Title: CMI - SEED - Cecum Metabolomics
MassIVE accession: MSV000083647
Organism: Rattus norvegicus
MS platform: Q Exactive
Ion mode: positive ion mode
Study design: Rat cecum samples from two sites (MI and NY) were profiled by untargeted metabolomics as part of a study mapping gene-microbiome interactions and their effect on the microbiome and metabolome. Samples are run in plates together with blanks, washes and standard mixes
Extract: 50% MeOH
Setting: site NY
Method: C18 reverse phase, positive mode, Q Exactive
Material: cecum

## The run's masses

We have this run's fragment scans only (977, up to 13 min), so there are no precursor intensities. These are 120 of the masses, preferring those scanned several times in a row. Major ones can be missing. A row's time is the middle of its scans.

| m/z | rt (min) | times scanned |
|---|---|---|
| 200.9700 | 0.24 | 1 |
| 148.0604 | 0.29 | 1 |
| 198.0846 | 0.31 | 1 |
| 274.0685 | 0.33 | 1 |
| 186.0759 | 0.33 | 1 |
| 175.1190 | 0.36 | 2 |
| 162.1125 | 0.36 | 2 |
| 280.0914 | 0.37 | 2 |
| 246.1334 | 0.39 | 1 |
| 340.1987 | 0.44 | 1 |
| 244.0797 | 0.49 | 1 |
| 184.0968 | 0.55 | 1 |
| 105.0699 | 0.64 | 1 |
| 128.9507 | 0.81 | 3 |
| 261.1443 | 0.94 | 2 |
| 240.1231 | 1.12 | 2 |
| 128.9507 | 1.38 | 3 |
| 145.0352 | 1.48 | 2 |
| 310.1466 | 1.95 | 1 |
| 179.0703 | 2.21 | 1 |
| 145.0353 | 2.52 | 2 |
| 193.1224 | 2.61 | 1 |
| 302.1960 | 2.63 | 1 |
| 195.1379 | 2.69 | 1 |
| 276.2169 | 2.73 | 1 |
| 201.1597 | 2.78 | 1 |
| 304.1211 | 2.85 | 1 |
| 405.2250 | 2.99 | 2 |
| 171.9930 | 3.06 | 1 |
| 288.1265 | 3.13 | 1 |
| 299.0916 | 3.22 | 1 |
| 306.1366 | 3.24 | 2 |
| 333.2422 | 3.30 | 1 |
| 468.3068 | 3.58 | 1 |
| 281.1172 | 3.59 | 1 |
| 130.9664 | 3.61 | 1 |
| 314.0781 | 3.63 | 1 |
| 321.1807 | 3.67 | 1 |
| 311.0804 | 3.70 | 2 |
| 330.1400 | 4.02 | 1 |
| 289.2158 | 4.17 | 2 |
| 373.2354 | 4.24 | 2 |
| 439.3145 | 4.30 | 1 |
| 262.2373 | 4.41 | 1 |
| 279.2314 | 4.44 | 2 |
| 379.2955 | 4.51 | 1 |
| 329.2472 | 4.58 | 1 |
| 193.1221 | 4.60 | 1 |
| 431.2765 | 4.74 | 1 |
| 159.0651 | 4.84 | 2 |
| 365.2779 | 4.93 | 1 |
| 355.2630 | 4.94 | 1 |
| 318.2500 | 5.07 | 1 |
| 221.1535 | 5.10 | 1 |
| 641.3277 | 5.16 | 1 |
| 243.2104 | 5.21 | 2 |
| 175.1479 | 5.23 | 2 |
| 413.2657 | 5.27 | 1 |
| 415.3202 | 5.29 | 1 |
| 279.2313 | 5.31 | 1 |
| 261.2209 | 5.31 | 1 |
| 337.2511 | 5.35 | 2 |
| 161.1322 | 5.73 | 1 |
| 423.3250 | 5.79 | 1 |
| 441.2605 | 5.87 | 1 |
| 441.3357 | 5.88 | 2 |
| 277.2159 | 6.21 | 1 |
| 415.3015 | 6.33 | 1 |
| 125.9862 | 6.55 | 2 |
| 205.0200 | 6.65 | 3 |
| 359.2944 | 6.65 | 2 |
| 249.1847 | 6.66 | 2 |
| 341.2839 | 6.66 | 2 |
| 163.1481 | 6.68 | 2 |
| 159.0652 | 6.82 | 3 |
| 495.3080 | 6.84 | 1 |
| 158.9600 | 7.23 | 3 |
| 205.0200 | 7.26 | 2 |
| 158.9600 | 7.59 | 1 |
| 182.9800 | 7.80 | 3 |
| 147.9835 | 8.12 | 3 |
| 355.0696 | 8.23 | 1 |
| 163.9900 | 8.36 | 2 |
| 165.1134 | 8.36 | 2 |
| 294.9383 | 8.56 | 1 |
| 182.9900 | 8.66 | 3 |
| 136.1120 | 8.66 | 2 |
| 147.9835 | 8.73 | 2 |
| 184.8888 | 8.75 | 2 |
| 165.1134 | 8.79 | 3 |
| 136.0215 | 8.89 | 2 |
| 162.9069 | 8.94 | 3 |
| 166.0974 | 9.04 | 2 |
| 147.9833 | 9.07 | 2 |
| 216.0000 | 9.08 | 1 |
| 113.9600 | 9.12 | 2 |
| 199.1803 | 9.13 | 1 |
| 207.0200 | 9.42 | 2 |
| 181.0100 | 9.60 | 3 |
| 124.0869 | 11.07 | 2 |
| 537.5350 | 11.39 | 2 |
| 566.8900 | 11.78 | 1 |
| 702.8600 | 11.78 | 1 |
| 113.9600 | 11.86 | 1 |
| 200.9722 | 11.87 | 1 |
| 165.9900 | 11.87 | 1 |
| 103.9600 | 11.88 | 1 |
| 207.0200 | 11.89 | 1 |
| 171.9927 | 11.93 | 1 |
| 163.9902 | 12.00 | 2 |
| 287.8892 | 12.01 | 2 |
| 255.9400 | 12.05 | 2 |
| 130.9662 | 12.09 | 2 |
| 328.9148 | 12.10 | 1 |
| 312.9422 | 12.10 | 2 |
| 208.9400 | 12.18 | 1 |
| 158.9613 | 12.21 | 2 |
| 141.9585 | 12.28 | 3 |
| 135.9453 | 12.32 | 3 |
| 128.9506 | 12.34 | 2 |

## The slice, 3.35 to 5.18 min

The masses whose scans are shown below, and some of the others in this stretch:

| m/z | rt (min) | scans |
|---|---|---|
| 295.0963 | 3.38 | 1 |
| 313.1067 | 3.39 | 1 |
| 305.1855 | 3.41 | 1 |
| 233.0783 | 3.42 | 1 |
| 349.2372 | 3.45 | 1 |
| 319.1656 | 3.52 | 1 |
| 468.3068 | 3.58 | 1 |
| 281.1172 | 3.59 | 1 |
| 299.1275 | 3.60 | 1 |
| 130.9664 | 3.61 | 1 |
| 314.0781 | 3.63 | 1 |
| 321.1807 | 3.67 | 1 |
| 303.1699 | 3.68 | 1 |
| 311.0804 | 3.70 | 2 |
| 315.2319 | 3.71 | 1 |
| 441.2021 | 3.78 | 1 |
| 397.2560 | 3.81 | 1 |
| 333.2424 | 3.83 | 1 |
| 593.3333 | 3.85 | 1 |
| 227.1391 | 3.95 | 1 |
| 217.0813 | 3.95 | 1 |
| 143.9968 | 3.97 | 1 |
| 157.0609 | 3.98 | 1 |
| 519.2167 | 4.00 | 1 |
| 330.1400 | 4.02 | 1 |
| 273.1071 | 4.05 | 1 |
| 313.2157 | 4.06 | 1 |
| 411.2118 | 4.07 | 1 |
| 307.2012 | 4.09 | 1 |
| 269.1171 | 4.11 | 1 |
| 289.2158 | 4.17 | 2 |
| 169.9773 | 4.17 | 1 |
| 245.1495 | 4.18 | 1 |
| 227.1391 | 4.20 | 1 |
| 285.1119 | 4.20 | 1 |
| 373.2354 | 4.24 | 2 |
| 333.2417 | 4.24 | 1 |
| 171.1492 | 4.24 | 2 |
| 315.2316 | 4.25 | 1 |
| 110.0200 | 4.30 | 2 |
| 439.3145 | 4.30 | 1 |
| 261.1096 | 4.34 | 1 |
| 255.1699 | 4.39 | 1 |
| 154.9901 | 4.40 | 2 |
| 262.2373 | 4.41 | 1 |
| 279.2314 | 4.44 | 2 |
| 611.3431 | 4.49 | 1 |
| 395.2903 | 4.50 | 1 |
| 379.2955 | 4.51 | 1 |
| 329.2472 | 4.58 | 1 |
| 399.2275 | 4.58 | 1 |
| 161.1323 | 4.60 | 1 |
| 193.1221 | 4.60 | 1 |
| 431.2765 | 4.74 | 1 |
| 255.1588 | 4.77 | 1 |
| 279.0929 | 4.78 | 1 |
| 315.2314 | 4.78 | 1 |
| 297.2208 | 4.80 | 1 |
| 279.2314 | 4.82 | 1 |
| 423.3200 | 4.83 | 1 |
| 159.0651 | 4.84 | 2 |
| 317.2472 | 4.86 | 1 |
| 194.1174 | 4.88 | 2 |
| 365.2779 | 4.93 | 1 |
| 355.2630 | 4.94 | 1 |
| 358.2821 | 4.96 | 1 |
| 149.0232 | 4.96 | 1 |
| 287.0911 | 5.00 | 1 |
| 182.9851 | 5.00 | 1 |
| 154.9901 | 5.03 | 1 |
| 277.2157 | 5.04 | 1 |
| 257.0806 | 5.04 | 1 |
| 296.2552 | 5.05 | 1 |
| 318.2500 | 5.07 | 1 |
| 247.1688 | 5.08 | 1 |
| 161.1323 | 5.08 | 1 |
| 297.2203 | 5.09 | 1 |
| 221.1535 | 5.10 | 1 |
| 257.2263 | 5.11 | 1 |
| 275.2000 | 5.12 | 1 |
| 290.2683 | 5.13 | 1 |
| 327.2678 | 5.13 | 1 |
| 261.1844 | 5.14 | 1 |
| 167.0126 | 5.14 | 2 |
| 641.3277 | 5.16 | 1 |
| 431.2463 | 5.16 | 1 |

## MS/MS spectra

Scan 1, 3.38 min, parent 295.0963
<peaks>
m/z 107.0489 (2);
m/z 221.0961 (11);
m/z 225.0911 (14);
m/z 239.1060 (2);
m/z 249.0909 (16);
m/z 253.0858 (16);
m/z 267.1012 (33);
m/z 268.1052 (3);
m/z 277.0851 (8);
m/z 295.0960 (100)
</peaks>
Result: Ion formula C18H15O4+; adduct and structure open. Estimated probability 1.00.
Peaks: 295.0960 C18H15O4+ (precursor) | 277.0851 C18H13O3+ | 267.1012 C17H15O3+ | 253.0858 C16H13O3+ | 249.0909 C17H13O2+ | 239.1060 C16H15O2+ | 225.0911 C15H13O2+ | 221.0961 C16H13O+ | 107.0489 C7H7O+

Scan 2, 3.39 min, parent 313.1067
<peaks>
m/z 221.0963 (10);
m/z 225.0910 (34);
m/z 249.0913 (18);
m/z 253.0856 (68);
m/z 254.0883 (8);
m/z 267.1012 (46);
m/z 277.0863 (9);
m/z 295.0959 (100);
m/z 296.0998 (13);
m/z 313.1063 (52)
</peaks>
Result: C18H17O5+; most likely C18H16O5 as [M+H]+. No structure assigned. Estimated probability 0.90.
Peaks: 313.1063 C18H17O5+ (precursor) | 295.0959 C18H15O4+ | 277.0863 C18H13O3+ | 267.1012 C17H15O3+ | 253.0856 C16H13O3+ | 249.0913 C17H13O2+ | 225.0910 C15H13O2+ | 221.0963 C16H13O+

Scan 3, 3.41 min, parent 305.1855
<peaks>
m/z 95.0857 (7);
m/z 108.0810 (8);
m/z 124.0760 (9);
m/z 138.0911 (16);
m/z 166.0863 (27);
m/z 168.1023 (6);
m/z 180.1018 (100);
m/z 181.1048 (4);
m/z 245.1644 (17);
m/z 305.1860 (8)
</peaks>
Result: Ion formula C17H25N2O3+; adduct and structure open. Estimated probability 0.98.
Peaks: 305.1860 C17H25N2O3+ (precursor) | 245.1644 C15H21N2O+ | 180.1018 C10H14NO2+ | 168.1023 C9H14NO2+ | 166.0863 C9H12NO2+ | 138.0911 C8H12NO+ | 124.0760 C7H10NO+ | 108.0810 C7H10N+ | 95.0857 C7H11+

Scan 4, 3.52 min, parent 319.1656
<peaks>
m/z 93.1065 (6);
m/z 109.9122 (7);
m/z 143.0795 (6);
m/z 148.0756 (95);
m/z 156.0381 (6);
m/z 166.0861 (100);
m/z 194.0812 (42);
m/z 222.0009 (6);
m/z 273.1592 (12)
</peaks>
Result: C17H23N2O4+; most likely C17H22N2O4 as [M+H]+. No structure assigned. Estimated probability 0.94.
Peaks: 273.1592 C16H21N2O2+ | 194.0812 C10H12NO3+ | 166.0861 C9H12NO2+ | 148.0756 C9H10NO+

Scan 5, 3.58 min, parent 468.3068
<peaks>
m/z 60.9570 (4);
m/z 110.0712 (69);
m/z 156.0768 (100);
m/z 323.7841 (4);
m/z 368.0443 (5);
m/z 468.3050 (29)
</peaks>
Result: Ion formula C24H42N3O6+; adduct and structure open. Estimated probability 0.94. Class: Carboxylic acids and derivatives.
Structure candidates for C24H41N3O6 [M+H]+, most likely first: 0.10 CCCCCCCCC1OOC(CCCCCCCC(=O)NC(Cc2cnc[nH]2)C(=O)O)O1 (in silico) | 0.90 not listed
Peaks: 468.3050 C24H42N3O6+ (precursor) | 156.0768 C6H10N3O2+ | 110.0712 C5H8N3+

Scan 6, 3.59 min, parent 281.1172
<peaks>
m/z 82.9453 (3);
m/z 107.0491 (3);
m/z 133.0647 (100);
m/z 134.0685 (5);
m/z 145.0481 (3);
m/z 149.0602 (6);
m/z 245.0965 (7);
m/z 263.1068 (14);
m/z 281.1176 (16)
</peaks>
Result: Ion formula C18H17O3+; adduct and structure open. Estimated probability 0.98. Class: Furanoid lignans.
Peaks: 281.1176 C18H17O3+ (precursor) | 263.1068 C18H15O2+ | 245.0965 C18H13O+ | 149.0602 C9H9O2+ | 133.0647 C9H9O+

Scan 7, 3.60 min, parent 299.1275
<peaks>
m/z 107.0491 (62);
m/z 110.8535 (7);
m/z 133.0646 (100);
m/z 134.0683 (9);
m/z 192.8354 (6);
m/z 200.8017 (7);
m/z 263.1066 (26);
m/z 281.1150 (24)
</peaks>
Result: [M+H]+ of C18H18O4: Enterolactone, O=C1OCC(Cc2cccc(O)c2)C1Cc1cccc(O)c1, or an isomer much like it. Estimated probability 0.91. Class: Furanoid lignans.
Structure candidates for C18H18O4 [M+H]+, most likely first: 0.44 Enterolactone, O=C1OCC(Cc2cccc(O)c2)C1Cc1cccc(O)c1 | 0.56 not listed
Peaks: 263.1066 C18H15O2+ | 133.0646 C9H9O+ | 107.0491 C7H7O+

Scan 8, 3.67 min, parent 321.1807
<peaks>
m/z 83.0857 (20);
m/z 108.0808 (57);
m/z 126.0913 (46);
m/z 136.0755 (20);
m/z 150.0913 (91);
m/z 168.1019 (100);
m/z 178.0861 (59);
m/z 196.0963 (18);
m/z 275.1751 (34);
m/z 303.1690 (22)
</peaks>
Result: C17H25N2O4+; most likely C17H24N2O4 as [M+H]+. No structure assigned. Estimated probability 0.92.
Peaks: 303.1690 C17H23N2O3+ | 275.1751 C16H23N2O2+ | 196.0963 C10H14NO3+ | 178.0861 C10H12NO2+ | 168.1019 C9H14NO2+ | 150.0913 C9H12NO+ | 136.0755 C8H10NO+ | 126.0913 C7H12NO+ | 108.0808 C7H10N+ | 83.0857 C6H11+

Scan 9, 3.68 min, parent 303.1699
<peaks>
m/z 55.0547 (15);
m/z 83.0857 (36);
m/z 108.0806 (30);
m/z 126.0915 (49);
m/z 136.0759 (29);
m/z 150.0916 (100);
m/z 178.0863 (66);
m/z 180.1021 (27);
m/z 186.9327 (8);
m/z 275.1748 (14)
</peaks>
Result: Appears at about the same time as scan 8, and the two masses fit one molecule, C17H24N2O4, as [M+H]+ there and [M+H-H2O]+ here. The ion is then C17H23N2O3+.
Peaks: 275.1748 C16H23N2O2+ | 180.1021 C10H14NO2+ | 178.0863 C10H12NO2+ | 150.0916 C9H12NO+ | 136.0759 C8H10NO+ | 126.0915 C7H12NO+ | 108.0806 C7H10N+ | 83.0857 C6H11+ | 55.0547 C4H7+

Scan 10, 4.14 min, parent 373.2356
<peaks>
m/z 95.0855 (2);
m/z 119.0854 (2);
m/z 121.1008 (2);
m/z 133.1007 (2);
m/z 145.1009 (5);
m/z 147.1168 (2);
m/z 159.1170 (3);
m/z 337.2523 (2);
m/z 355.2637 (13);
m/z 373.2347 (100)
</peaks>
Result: Ion formula probably C21H34NaO4+. Estimated probability 0.50.
Structure candidates for C21H34O4 [M+Na]+, most likely first: 0.38 Tetrahydrocorticosterone, CC12CC(O)C3C(CCC4CC(O)CCC43C)C1CCC2C(=O)CO | 0.62 not listed
Peaks: 373.2347 C21H34NaO4+ (precursor) | 159.1170 C12H15+ | 147.1168 C11H15+ | 145.1009 C11H13+ | 133.1007 C10H13+ | 121.1008 C9H13+ | 119.0854 C9H11+ | 95.0855 C7H11+

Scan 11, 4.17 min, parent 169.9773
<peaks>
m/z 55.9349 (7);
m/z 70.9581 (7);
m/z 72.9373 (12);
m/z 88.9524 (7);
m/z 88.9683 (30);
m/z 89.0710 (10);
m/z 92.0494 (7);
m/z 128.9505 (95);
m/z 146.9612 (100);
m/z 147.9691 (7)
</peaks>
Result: Reads as inorganic or metal-containing ion. Estimated probability 0.80.

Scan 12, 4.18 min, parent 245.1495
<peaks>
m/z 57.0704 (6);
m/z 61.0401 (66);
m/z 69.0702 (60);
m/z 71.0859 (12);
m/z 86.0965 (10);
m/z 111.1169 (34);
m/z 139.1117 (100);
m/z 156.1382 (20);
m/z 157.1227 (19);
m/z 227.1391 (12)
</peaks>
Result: Tentatively 2-(carbamoylcarbamoyl)-2-ethyl-3-methylhexanoic acid, CCCC(C)C(CC)(C(=O)O)C(=O)NC(N)=O (C11H20N2O4, [M+H]+). Estimated probability 0.67. Class: Carboxylic acids and derivatives.
Structure candidates for C11H20N2O4 [M+H]+, most likely first: 0.67 2-(carbamoylcarbamoyl)-2-ethyl-3-methylhexanoic acid, CCCC(C)C(CC)(C(=O)O)C(=O)NC(N)=O | 0.33 not listed
Peaks: 227.1391 C11H19N2O3+ | 157.1227 C9H17O2+ | 156.1382 C9H18NO+ | 139.1117 C9H15O+ | 111.1169 C8H15+ | 86.0965 C5H12N+ | 71.0859 C5H11+ | 69.0702 C5H9+ | 57.0704 C4H9+

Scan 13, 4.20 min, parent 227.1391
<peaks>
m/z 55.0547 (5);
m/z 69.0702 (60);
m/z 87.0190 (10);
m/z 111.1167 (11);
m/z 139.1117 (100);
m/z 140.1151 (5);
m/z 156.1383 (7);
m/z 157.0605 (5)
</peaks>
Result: Comes out with scan 12, and together they fit one molecule, C11H20N2O4, as [M+H]+ there and [M+H-H2O]+ here. From this scan alone: Tentatively pentobarbital, CCCC(C)C1(CC)C(=O)NC(=O)NC1=O (C11H18N2O3, [M+H]+). Estimated probability 0.66. Class: Diazines.
Structure candidates for C11H18N2O3 [M+H]+, most likely first: 0.66 pentobarbital, CCCC(C)C1(CC)C(=O)NC(=O)NC1=O | 0.20 Amobarbital, CCC1(CCC(C)C)C(=O)N=C(O)NC1=O | 0.14 not listed
Peaks: 157.0605 C6H9N2O3+ | 156.1383 C9H18NO+ | 139.1117 C9H15O+ | 111.1167 C8H15+ | 87.0190 C2H3N2O2+ | 69.0702 C5H9+ | 55.0547 C4H7+

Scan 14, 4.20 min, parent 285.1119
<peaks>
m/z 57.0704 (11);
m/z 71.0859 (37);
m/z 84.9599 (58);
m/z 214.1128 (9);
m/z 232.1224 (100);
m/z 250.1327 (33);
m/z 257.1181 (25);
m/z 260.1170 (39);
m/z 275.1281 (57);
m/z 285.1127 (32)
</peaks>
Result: Likely calcium adduct ion: CaC11H21N2O4+. Estimated probability 0.53.

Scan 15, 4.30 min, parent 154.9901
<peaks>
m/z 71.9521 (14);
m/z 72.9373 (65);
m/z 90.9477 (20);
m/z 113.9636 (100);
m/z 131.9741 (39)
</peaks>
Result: Reads as inorganic or metal-containing ion. Estimated probability 0.80.

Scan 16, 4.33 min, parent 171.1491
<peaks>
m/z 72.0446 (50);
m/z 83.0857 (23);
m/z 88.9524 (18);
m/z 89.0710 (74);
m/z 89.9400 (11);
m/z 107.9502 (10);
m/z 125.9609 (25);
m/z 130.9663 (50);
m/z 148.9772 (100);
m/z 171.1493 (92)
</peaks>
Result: Ion formula probably C9H19N2O+.

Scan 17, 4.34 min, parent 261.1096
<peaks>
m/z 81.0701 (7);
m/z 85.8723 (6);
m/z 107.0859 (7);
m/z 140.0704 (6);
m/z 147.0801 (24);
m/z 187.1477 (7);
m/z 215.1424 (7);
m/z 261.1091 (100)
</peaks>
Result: Ion formula probably C13H18NaO4+. Estimated probability 0.50.
Structure candidates for C13H18O4 [M+Na]+, most likely first: 0.05 COC(=O)CCC1(C)C2C=C(C(=O)O)CCC21 | 0.05 4-(4-ethoxy-3-methylphenyl)-4-hydroxybutanoic acid, CCOc1ccc(C(O)CCC(=O)O)cc1C | 0.04 CC(=O)CCCC(C)(C(=O)O)c1ccc(C)o1 (in silico) | 0.86 not listed
Peaks: 261.1091 C13H18NaO4+ (precursor) | 147.0801 C10H11O+ | 107.0859 C8H11+ | 81.0701 C6H9+

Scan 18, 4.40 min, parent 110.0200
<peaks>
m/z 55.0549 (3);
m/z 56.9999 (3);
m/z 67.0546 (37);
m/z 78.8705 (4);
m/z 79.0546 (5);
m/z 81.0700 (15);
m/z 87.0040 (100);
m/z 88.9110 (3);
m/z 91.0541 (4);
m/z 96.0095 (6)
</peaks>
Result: No formula scored well. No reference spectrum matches.

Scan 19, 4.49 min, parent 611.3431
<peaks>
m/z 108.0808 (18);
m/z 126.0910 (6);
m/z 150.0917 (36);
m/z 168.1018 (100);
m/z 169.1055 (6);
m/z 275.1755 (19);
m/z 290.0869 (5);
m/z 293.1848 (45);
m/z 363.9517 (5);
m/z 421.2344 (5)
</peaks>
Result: C33H47N4O7+; most likely C33H46N4O7 as [M+H]+. No structure assigned. Estimated probability 0.79. Class: Tetrapyrroles and derivatives. This scan alone may not settle the call.
Peaks: 421.2344 C22H33N2O6+ | 293.1848 C16H25N2O3+ | 275.1755 C16H23N2O2+ | 168.1018 C9H14NO2+ | 150.0917 C9H12NO+ | 126.0910 C7H12NO+ | 108.0808 C7H10N+

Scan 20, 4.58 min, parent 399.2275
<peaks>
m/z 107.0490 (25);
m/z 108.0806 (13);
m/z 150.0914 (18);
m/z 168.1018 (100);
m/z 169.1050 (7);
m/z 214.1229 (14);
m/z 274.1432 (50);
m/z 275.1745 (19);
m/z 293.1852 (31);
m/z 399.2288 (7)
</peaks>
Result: C23H31N2O4+; most likely C23H30N2O4 as [M+H]+. No structure assigned. Estimated probability 0.84.
Peaks: 399.2288 C23H31N2O4+ (precursor) | 293.1852 C16H25N2O3+ | 275.1745 C16H23N2O2+ | 274.1432 C16H20NO3+ | 214.1229 C14H16NO+ | 168.1018 C9H14NO2+ | 150.0914 C9H12NO+ | 108.0806 C7H10N+ | 107.0490 C7H7O+

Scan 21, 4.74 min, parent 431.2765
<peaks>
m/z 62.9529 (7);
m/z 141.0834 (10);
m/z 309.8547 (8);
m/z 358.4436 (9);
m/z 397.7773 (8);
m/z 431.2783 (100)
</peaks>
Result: Ion formula C24H40NaO5+; adduct and structure open. This scan alone may not settle the call.

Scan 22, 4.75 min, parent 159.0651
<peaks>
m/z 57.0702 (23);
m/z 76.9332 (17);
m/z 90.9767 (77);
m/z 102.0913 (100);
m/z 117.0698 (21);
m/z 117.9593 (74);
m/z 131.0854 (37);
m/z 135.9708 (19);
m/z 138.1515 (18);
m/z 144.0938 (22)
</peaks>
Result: Reads as inorganic or metal-containing ion. This scan alone may not settle the call. Estimated probability 0.78.

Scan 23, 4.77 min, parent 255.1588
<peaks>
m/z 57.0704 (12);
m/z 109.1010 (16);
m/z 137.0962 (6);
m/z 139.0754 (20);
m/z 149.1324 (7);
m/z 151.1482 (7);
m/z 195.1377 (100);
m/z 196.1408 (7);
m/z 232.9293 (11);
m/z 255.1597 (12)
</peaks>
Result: C14H23O4+; most likely C14H22O4 as [M+H]+. No structure assigned. Estimated probability 0.87.
Peaks: 255.1597 C14H23O4+ (precursor) | 195.1377 C12H19O2+ | 151.1482 C11H19+ | 149.1324 C11H17+ | 139.0754 C8H11O2+ | 137.0962 C9H13O+ | 109.1010 C8H13+ | 57.0704 C4H9+

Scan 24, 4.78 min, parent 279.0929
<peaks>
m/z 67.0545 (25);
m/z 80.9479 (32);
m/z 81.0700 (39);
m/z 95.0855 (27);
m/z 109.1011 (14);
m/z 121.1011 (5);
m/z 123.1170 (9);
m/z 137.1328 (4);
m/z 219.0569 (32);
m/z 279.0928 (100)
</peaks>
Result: Ion formula C18H16OP+; adduct and structure open.

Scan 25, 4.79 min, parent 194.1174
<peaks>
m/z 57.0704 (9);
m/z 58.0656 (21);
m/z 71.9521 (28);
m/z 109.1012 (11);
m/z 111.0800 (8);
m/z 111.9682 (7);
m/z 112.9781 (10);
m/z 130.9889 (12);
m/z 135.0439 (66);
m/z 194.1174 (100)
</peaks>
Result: C11H16NO2+; most likely C11H16NO2 as [M]+. No structure assigned. Estimated probability 0.78.
Structure candidates for C11H16NO2 [M]+, most likely first: 0.48 (4-carboxyphenyl)methyl-trimethylazanium, C[N+](C)(C)Cc1ccc(C(=O)O)cc1 | 0.03 (3-carboxyphenyl)methyl-trimethylazanium, C[N+](C)(C)Cc1cccc(C(=O)O)c1 | 0.49 not listed
Peaks: 194.1174 C11H16NO2+ (precursor) | 135.0439 C8H7O2+ | 111.0800 C7H11O+ | 109.1012 C8H13+ | 58.0656 C3H8N+ | 57.0704 C4H9+

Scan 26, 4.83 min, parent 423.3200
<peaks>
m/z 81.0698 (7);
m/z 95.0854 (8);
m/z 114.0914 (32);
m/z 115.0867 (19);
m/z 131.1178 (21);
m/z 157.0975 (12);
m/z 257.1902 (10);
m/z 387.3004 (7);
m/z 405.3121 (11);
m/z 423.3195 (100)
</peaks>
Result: C24H43N2O4+; most likely C24H42N2O4 as [M+H]+. No structure assigned. Estimated probability 0.84.
Peaks: 423.3195 C24H43N2O4+ (precursor) | 405.3121 C24H41N2O3+ | 387.3004 C24H39N2O2+ | 157.0975 C7H13N2O2+ | 131.1178 C6H15N2O+ | 115.0867 C5H11N2O+ | 114.0914 C6H12NO+ | 95.0854 C7H11+ | 81.0698 C6H9+

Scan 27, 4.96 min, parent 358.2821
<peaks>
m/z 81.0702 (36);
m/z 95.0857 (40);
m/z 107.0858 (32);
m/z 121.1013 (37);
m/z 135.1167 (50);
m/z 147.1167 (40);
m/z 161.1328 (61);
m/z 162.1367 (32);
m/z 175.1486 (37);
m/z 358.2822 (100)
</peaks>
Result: [M+H-2H2O]+ of C24H40O4; a weak lead is ChenoDeoxyCholic acid, CC(CCC(=O)O)C1CCC2C3C(O)CC4CC(O)CCC4(C)C3CCC12C or something close to it. Estimated probability 0.61. Class: Steroids and steroid derivatives. The selected precursor is its M+1 isotope peak.

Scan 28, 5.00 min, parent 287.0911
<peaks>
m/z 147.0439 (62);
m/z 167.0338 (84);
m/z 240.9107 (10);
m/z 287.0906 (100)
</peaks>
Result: Likely Sakuranetin, COc1cc(O)c2c(c1)OC(c1ccc(O)cc1)CC2=O (C16H14O5, [M+H]+). Estimated probability 0.74. Class: Flavonoids.
Structure candidates for C16H14O5 [M+H]+, most likely first: 0.74 Sakuranetin, COc1cc(O)c2c(c1)OC(c1ccc(O)cc1)CC2=O | 0.04 Helichrysetin, COc1cc(O)cc(O)c1C(=O)C=Cc1ccc(O)cc1 | 0.22 not listed
Peaks: 287.0906 C16H15O5+ (precursor) | 167.0338 C8H7O4+ | 147.0439 C9H7O2+

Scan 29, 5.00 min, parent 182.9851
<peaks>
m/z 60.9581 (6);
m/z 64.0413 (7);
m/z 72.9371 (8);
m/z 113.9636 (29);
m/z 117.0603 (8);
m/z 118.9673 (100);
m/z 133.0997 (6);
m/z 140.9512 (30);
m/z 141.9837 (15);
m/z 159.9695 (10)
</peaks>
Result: Reads as inorganic or metal-containing ion. Estimated probability 0.80.

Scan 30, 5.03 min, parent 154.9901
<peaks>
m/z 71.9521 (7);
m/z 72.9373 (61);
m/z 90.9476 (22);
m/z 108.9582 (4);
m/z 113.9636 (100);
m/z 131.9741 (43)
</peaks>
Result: Reads as inorganic or metal-containing ion. Estimated probability 0.80.

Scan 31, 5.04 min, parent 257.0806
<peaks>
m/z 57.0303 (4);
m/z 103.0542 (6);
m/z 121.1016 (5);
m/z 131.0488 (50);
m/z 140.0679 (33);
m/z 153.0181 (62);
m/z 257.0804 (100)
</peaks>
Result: C15H13O4+; most likely C15H12O4 as [M+H]+. No structure assigned. Estimated probability 0.99.
Structure candidates for C15H12O4 [M+H]+, most likely first: 0.10 O=C1CC(=C2C=CCC=C2)Oc2cc(O)cc(O)c21 (in silico) | 0.07 Pinocembrin chalcone, O=C(C=Cc1ccccc1)c1c(O)cc(O)cc1O | 0.83 not listed
Peaks: 257.0804 C15H13O4+ (precursor) | 153.0181 C7H5O4+ | 131.0488 C9H7O+ | 103.0542 C8H7+

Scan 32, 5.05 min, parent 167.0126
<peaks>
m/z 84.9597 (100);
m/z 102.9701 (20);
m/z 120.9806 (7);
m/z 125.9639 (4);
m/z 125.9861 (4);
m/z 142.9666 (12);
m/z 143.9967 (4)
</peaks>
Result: Reads as inorganic or metal-containing ion. Estimated probability 0.80.

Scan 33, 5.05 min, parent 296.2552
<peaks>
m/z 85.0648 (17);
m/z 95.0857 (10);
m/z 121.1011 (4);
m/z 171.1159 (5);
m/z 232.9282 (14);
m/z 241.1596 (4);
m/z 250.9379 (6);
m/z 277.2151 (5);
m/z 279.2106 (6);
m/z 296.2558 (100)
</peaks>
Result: Reads as inorganic or metal-containing ion. This scan alone may not settle the call. Estimated probability 0.78.

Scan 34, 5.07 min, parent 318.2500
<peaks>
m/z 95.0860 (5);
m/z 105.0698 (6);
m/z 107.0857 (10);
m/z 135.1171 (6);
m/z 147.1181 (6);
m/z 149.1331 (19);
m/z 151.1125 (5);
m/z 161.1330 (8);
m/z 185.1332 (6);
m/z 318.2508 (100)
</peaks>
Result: Ion formula probably C21H33O2+. The selected precursor is its M+1 isotope peak. Estimated probability 0.74.

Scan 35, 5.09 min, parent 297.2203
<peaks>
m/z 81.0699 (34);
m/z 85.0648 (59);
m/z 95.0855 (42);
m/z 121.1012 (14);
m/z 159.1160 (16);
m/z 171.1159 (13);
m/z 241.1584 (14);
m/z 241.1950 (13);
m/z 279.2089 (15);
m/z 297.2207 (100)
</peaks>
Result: Likely progesterone, CC(=O)C1CCC2C3CCC4=CC(=O)CCC4(C)C3CCC12C (C21H30O2, [M+H-H2O]+). Estimated probability 0.82. Class: Steroids and steroid derivatives.
Structure candidates, most likely first: 0.82 progesterone, CC(=O)C1CCC2C3CCC4=CC(=O)CCC4(C)C3CCC12C as [M+H-H2O]+ | 0.03 CC(=O)C1CCC2C3CC=C4C=CC=CC4(C)C3CCC12C as [M+H]+ | 0.03 CC1=CCC2C3CC=C4CC(OC=O)CCC4(C)C3CCC12C as [M+H-H2O]+ | 0.12 not listed
Peaks: 297.2207 C21H29O+ (precursor) | 241.1950 C18H25+ | 241.1584 C17H21O+ | 171.1159 C13H15+ | 159.1160 C12H15+ | 121.1012 C9H13+ | 95.0855 C7H11+ | 85.0648 C5H9O+ | 81.0699 C6H9+

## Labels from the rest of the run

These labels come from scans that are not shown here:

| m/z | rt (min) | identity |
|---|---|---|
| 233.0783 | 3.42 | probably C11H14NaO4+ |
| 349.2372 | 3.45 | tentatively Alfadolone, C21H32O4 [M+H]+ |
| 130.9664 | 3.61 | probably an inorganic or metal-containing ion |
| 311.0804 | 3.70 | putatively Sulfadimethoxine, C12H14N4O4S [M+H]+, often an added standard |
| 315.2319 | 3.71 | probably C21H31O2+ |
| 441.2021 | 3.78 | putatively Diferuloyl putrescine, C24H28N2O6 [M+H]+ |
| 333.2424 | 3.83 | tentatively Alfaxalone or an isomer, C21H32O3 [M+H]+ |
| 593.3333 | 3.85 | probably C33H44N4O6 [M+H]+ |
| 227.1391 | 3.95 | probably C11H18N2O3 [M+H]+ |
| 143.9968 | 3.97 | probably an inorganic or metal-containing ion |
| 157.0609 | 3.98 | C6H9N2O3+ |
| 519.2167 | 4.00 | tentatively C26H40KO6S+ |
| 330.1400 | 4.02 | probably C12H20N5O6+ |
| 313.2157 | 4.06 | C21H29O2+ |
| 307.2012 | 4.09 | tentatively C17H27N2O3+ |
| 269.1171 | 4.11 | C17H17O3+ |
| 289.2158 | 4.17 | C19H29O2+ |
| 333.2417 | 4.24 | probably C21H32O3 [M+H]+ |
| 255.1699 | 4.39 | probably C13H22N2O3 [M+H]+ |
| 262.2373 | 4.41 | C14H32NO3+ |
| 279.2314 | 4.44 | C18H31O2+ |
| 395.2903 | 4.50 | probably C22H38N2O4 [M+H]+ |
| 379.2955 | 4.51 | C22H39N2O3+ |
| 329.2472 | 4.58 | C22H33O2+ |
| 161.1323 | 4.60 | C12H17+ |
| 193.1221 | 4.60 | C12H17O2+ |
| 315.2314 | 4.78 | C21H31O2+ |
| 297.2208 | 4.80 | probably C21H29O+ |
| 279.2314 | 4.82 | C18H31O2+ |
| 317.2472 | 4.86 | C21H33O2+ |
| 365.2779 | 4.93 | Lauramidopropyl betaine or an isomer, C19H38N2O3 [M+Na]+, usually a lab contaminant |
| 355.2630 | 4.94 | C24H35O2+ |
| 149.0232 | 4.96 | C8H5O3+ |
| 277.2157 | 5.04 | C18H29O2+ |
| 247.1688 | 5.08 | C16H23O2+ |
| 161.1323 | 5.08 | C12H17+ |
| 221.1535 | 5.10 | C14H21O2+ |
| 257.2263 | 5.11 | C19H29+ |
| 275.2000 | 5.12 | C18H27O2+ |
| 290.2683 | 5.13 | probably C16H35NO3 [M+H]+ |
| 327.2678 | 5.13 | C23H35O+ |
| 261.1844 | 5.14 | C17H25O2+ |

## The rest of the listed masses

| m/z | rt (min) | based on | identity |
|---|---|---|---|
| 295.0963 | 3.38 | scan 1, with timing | probably [M+H-H2O]+ of the molecule that gives 313.1067 (C18H16O5) |
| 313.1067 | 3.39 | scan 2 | probably C18H16O5 [M+H]+ |
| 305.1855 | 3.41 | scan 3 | C17H25N2O3+ |
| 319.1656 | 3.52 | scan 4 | probably C17H22N2O4 [M+H]+ |
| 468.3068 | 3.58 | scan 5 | C24H42N3O6+ |
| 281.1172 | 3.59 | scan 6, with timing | probably [M+H-H2O]+ of the molecule that gives 299.1275 (Enterolactone or an isomer) |
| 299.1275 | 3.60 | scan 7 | Enterolactone or an isomer, C18H18O4 [M+H]+ |
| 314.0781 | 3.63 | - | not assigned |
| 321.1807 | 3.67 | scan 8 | probably C17H24N2O4 [M+H]+ |
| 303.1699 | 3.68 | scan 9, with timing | probably [M+H-H2O]+ of the molecule that gives 321.1807 (C17H24N2O4) |
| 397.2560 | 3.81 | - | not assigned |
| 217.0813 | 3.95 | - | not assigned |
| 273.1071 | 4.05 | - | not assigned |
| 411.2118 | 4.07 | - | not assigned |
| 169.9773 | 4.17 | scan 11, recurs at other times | probably an inorganic or metal-containing ion (perhaps background, or a peak's tail) |
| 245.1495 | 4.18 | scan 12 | tentatively 2-(carbamoylcarbamoyl)-2-ethyl-3-methylhexanoic acid, C11H20N2O4 [M+H]+ |
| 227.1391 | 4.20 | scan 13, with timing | tentatively pentobarbital, C11H18N2O3 [M+H]+, though it may just be [M+H-H2O]+ of the molecule that gives 245.1495 (C11H20N2O4) |
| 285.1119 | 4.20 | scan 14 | probably a calcium adduct ion |
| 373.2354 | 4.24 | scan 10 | tentatively C21H34NaO4+ |
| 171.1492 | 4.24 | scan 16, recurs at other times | tentatively C9H19N2O+ (perhaps background, or a peak's tail) |
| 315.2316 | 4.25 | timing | probably [M+H-H2O]+ of the molecule that gives 333.2417 (C21H32O3) |
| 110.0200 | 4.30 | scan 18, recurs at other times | not assigned (perhaps background, or a peak's tail) |
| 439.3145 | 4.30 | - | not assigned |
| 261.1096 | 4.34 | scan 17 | tentatively C13H18NaO4+ |
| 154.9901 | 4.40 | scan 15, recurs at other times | probably an inorganic or metal-containing ion (perhaps background, or a peak's tail) |
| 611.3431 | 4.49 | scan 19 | probably C33H46N4O7 [M+H]+ |
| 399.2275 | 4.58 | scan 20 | probably C23H30N2O4 [M+H]+ |
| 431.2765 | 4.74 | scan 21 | probably C24H40NaO5+ |
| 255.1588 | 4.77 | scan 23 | probably C14H22O4 [M+H]+ |
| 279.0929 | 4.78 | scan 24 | probably C18H16OP+ |
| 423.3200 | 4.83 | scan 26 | probably C24H42N2O4 [M+H]+ |
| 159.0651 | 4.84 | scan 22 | probably an inorganic or metal-containing ion |
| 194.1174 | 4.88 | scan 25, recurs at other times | probably C11H16NO2 [M]+ (perhaps background, or a peak's tail) |
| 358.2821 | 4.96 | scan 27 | perhaps an isotope peak of C24H37O2+ |
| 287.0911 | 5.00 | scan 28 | likely Sakuranetin, C16H14O5 [M+H]+ |
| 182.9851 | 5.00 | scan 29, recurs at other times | probably an inorganic or metal-containing ion (perhaps background, or a peak's tail) |
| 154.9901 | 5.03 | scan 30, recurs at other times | probably an inorganic or metal-containing ion (perhaps background, or a peak's tail) |
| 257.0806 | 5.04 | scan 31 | probably C15H12O4 [M+H]+ |
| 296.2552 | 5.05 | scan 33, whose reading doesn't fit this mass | not assigned |
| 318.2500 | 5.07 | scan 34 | perhaps an isotope peak of C21H33O2+ |
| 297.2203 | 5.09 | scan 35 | likely progesterone, C21H30O2 [M+H-H2O]+ |
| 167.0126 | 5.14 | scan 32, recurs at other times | probably an inorganic or metal-containing ion (perhaps background, or a peak's tail) |
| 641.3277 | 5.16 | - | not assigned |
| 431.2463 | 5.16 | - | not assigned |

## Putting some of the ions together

- At 3.39 min, 2 masses probably come from one molecule, C18H16O5: 313.1067 [M+H]+ and 295.0963 [M+H-H2O]+.
- At 3.60 min, 2 masses probably come from one molecule, Enterolactone or an isomer (C18H18O4): 299.1275 [M+H]+ and 281.1172 [M+H-H2O]+.
- At 3.67 min, 2 masses probably come from one molecule, C17H24N2O4: 321.1807 [M+H]+ and 303.1699 [M+H-H2O]+.
- At 4.24 min, 2 masses probably come from one molecule, C21H32O3: 333.2417 [M+H]+ and 315.2316 [M+H-H2O]+.